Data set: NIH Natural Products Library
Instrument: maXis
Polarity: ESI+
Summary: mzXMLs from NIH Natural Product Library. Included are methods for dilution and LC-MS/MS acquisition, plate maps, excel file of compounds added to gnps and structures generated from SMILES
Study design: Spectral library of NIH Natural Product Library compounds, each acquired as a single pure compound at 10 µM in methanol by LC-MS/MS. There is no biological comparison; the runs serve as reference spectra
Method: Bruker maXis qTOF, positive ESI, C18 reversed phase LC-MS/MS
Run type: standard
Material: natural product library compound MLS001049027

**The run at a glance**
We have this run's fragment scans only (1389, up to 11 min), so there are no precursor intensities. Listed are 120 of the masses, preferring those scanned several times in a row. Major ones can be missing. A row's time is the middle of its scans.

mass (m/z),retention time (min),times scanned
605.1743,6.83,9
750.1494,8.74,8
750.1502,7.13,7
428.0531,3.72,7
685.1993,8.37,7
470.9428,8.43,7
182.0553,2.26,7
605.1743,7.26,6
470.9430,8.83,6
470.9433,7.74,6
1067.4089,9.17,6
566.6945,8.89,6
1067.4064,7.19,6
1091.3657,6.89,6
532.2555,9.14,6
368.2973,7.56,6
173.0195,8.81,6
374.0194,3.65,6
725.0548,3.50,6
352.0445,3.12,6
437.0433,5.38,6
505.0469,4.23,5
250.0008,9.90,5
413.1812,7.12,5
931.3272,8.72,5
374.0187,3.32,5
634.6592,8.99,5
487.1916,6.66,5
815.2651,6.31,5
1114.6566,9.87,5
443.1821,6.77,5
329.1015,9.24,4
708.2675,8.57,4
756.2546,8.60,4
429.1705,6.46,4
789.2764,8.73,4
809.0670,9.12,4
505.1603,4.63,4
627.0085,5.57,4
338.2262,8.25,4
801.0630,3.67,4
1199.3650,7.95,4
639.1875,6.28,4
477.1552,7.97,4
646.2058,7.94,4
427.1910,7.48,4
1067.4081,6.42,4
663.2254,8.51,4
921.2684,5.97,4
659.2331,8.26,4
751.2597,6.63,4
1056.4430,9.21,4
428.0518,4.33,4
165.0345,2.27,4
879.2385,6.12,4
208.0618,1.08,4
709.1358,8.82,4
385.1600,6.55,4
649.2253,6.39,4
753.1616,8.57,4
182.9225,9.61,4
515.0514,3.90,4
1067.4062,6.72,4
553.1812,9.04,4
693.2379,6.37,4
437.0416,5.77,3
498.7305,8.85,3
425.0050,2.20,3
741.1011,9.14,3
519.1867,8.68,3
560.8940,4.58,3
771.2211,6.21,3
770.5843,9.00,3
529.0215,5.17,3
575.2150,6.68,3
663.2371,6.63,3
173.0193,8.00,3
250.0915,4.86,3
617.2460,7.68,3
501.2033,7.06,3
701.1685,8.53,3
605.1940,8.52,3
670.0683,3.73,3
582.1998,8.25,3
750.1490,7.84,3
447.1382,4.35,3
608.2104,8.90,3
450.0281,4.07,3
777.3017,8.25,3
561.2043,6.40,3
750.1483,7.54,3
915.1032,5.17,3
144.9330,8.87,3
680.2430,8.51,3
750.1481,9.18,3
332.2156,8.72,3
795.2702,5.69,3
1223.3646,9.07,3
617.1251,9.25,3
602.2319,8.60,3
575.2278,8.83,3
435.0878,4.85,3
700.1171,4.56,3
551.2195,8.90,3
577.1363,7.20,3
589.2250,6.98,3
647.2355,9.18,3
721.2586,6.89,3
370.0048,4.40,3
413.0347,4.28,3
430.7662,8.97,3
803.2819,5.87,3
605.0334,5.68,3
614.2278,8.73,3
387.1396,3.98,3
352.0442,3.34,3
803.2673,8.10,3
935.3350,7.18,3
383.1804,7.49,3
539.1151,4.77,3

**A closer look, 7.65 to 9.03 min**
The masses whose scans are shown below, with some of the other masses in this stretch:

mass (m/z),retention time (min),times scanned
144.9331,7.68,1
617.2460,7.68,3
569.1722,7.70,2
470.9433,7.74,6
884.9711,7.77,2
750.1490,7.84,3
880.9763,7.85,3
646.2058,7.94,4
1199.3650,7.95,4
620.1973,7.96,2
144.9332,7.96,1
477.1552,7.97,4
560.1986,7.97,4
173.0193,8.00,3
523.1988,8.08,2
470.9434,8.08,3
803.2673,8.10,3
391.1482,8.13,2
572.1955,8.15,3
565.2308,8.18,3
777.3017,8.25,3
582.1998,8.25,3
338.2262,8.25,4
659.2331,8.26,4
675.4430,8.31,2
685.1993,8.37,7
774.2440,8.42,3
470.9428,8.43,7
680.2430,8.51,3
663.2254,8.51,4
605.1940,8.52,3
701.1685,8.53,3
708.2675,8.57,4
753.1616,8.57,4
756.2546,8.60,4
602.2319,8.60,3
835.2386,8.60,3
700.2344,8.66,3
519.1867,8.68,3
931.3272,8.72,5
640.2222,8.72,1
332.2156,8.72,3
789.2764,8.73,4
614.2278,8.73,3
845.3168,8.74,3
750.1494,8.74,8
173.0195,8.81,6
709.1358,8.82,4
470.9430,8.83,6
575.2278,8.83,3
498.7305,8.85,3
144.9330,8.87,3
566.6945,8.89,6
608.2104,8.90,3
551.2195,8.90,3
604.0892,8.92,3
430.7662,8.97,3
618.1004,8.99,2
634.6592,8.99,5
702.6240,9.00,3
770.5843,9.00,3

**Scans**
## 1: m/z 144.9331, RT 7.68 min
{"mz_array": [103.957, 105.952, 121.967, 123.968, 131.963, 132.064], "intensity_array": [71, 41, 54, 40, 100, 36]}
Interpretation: Likely inorganic or metal-containing ion.

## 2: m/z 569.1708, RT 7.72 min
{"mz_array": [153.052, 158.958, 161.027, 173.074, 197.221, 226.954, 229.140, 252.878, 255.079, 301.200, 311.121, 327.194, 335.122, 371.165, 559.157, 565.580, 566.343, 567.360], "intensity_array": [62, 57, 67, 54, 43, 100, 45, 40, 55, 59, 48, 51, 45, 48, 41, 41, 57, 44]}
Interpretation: Tentative formulas, best first: C24H33N4O8S2+, score 0.09.

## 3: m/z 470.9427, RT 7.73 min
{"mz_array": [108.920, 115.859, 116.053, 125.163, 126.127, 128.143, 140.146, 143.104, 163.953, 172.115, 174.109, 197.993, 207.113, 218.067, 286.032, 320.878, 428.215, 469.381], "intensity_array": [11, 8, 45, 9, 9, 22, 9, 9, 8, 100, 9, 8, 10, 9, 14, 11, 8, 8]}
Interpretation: Fragments with one fitting formula: 128.143 C8H18N+, 126.127 C8H16N+.

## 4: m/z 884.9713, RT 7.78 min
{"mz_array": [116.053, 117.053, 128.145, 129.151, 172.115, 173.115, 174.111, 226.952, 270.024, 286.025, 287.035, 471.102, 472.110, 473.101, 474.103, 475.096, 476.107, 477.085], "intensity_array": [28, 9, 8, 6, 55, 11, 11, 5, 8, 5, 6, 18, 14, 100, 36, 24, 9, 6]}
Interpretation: Fragments with one fitting formula: 128.145 C8H18N+, 117.053 C5H9O3+.

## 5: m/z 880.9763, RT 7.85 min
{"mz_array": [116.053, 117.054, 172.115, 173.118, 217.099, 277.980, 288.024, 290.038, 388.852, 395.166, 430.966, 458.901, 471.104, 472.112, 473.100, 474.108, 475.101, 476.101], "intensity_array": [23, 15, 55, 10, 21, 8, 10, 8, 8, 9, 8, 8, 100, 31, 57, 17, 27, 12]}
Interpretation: Fragments with one fitting formula: 117.054 C5H9O3+.

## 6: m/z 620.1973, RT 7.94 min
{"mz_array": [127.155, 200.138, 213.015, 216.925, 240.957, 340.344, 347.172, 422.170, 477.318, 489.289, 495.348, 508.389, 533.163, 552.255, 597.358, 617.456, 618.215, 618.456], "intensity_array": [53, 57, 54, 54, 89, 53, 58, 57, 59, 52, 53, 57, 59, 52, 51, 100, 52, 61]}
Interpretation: Ion formula probably C27H35NNaO14+. This ion alone may not settle the call.

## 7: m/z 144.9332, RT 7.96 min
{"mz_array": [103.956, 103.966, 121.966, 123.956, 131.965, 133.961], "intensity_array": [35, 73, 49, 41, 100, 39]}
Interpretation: Likely inorganic or metal-containing ion.

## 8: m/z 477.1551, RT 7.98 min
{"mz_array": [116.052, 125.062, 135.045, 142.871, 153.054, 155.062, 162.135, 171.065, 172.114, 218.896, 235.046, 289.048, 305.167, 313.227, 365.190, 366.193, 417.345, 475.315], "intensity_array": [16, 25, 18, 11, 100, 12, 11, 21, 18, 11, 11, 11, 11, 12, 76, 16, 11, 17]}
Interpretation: Mass differences fit C12H20O10 to 153.054.

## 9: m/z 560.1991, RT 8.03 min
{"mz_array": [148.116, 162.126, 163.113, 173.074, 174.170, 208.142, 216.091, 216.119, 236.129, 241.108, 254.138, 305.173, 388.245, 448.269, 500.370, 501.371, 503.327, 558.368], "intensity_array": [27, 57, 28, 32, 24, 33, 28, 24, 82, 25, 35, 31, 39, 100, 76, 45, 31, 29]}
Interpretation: Fragments with one fitting formula: 174.170 C7H20N5+.

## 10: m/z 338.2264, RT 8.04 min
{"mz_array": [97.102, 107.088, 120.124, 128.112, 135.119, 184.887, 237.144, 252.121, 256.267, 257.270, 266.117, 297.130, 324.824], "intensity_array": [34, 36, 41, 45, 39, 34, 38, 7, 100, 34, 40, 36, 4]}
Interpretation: Fragments with one fitting formula: 135.119 C10H15+, 107.088 C8H11+, 97.102 C7H13+.

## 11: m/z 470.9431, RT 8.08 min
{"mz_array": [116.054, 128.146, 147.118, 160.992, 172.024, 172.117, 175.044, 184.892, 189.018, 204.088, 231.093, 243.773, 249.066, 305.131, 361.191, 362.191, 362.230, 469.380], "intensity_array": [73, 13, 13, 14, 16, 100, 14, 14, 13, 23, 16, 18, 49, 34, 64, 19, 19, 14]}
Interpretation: Fragments with one fitting formula: 128.146 C8H18N+.

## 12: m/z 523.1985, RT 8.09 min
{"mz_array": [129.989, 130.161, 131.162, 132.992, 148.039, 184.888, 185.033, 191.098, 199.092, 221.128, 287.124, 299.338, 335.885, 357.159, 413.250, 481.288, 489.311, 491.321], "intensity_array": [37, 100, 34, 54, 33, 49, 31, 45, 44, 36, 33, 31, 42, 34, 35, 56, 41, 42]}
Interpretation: Mass differences fit C12H20O10 to 199.092. Fragments with one fitting formula: 130.161 C8H20N+.

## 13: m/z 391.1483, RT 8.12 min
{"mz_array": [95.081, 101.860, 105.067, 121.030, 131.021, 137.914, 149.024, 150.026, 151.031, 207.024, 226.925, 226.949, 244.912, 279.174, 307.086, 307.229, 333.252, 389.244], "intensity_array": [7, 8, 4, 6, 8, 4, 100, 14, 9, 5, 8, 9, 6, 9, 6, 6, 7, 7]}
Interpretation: Tentative formulas, best first: C19H23N2O7+, score 0.15.

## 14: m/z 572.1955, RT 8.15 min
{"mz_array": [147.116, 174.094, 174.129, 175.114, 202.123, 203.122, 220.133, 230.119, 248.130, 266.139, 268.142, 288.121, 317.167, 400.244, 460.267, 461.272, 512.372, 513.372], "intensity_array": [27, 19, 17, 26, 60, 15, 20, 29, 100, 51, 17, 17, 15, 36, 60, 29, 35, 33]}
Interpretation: Ion formula probably C25H34NO14+. This scan alone may not settle the call.
Peaks: m/z 147.116 C11H15+; m/z 174.129 C12H16N+; m/z 175.114 C12H15O+; m/z 202.123 C13H16NO+; m/z 220.133 C13H18NO2+; m/z 230.119 C14H16NO2+; m/z 248.130 C14H18NO3+; m/z 266.139 C14H20NO4+; m/z 268.142 C10H22NO7+

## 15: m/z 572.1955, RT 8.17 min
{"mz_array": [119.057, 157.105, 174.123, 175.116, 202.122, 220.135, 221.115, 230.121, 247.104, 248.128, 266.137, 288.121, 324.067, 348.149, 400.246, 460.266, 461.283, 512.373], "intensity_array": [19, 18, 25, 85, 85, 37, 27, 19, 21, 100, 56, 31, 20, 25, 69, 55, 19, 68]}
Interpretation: Ion formula probably C25H34NO14+.
Peaks: m/z 202.122 C13H16NO+; m/z 220.135 C13H18NO2+; m/z 248.128 C14H18NO3+

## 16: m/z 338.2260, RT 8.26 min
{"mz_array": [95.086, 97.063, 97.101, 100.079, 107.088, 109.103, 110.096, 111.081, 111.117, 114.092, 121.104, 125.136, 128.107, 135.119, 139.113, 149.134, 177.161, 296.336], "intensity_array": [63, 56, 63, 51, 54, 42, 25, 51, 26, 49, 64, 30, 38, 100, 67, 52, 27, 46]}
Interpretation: Fragments with one fitting formula: 149.134 C11H17+, 135.119 C10H15+, 111.117 C8H15+, 109.103 C8H13+, 97.101 C7H13+.

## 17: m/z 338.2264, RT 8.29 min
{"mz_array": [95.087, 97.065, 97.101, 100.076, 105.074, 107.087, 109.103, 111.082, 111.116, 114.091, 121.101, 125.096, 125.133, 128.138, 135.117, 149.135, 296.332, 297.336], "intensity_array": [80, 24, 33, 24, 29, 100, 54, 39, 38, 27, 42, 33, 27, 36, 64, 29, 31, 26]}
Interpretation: Tentative formulas, best first: C18H32N3OS+, score 0.13. Fragments with one fitting formula: 125.133 C9H17+, 111.116 C8H15+, 111.082 C7H11O+, 109.103 C8H13+, 107.087 C8H11+, 97.101 C7H13+, 95.087 C7H11+.

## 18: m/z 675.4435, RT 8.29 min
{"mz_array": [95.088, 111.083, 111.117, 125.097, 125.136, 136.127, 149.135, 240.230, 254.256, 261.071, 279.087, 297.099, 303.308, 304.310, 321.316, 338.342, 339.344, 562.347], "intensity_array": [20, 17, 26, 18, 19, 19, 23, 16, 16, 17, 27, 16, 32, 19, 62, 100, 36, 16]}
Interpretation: Fragments with one fitting formula: 111.117 C8H15+.

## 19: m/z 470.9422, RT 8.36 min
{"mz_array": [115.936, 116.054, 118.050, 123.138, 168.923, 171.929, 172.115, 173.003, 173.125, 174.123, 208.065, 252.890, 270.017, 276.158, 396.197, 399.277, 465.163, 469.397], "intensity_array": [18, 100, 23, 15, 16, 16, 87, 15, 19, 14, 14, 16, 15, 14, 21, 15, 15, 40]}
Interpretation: Fragments with one fitting formula: 118.050 C4H8NO3+.

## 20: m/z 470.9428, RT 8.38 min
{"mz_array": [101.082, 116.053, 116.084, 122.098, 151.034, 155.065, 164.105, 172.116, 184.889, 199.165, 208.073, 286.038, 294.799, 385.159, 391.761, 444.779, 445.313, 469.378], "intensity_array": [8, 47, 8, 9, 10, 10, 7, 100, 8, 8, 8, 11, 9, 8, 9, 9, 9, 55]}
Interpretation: Fragments with one fitting formula: 122.098 C8H12N+.

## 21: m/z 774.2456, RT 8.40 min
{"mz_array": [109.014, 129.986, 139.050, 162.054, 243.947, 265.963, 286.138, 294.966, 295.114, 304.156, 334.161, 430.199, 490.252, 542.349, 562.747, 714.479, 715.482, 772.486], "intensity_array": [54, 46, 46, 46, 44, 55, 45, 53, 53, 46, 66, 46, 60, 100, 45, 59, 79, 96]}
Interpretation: Ion formula probably C33H44NO20+. This scan alone may not settle the call.
Peaks: m/z 109.014 C2H5O5+; m/z 162.054 C9H8NO2+; m/z 295.114 C22H15O+; m/z 304.156 C17H22NO4+; m/z 334.161 C25H20N+

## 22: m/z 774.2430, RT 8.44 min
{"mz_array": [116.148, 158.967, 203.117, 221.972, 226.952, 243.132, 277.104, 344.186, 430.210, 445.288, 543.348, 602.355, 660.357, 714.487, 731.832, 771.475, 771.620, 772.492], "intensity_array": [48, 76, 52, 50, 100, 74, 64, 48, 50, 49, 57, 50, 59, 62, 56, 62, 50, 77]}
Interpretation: Ion formula probably C33H44NO20+. This scan alone may not settle the call. Some main peaks are unassigned, so the spectrum may be mixed.

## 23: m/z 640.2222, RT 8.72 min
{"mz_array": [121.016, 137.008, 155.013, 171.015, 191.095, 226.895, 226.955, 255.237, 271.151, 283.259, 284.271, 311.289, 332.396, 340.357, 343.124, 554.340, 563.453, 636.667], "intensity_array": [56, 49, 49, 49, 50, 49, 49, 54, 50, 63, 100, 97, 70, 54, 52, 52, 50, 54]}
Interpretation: Ion formula probably C29H38NO15+.

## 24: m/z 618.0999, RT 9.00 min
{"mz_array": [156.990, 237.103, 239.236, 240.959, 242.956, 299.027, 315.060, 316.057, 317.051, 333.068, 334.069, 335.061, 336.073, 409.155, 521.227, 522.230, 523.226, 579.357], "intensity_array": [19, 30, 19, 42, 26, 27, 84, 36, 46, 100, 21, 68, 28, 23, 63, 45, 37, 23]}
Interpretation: Ion formula probably C29H27Cl3N3O6+. This scan alone may not settle the call.
Peaks: m/z 242.956 C5H5Cl2N2O5+
Ranked candidates for C29H26Cl3N3O6 [M+H]+: CC(C)(O)c1onc(-c2c(Cl)cccc2Cl)c1COc1ccc(C2(O)CCN(c3ccc(C(=O)O)cn3)C2)c(Cl)c1 (0.13); CC(C)(O)c1onc(-c2cccc(Cl)c2Cl)c1COc1ccc(C2(O)CCN(c3ccc(C(=O)O)cn3)C2)c(Cl)c1 (0.11); something else (0.76)

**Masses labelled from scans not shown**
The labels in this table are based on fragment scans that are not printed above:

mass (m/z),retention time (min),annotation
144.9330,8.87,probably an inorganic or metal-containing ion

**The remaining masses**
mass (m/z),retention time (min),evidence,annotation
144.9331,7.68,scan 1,probably an inorganic or metal-containing ion
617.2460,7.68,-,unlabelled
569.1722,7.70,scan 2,unlabelled
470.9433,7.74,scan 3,unlabelled
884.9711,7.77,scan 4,unlabelled
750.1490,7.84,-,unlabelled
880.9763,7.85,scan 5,unlabelled
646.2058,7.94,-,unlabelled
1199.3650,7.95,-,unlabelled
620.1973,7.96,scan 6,tentatively C27H35NNaO14+
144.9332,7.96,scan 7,probably an inorganic or metal-containing ion
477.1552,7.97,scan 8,unlabelled
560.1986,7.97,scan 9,unlabelled
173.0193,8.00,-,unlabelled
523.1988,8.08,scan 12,unlabelled
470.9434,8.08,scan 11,unlabelled
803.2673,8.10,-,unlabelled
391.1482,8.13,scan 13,unlabelled
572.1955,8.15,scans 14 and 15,tentatively C25H34NO14+
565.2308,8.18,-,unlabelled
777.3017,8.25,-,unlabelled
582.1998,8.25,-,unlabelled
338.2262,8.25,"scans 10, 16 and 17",unlabelled
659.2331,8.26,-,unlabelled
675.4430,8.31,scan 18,unlabelled
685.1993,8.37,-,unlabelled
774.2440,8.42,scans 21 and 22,tentatively C33H44NO20+
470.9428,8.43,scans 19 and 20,unlabelled
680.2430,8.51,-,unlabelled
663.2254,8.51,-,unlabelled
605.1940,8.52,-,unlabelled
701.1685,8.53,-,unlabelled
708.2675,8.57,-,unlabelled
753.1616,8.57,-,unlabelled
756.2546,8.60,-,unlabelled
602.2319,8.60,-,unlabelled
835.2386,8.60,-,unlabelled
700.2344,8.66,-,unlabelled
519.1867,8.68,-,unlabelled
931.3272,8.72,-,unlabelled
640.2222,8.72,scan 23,tentatively C29H38NO15+
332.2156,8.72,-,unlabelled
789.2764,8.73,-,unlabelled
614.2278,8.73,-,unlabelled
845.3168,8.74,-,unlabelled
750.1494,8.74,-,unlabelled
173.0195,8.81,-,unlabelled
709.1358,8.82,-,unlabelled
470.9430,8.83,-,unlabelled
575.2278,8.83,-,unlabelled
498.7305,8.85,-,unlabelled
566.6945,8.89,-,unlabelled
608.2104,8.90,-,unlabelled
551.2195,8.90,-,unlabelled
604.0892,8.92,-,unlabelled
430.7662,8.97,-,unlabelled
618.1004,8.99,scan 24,tentatively C29H27Cl3N3O6+
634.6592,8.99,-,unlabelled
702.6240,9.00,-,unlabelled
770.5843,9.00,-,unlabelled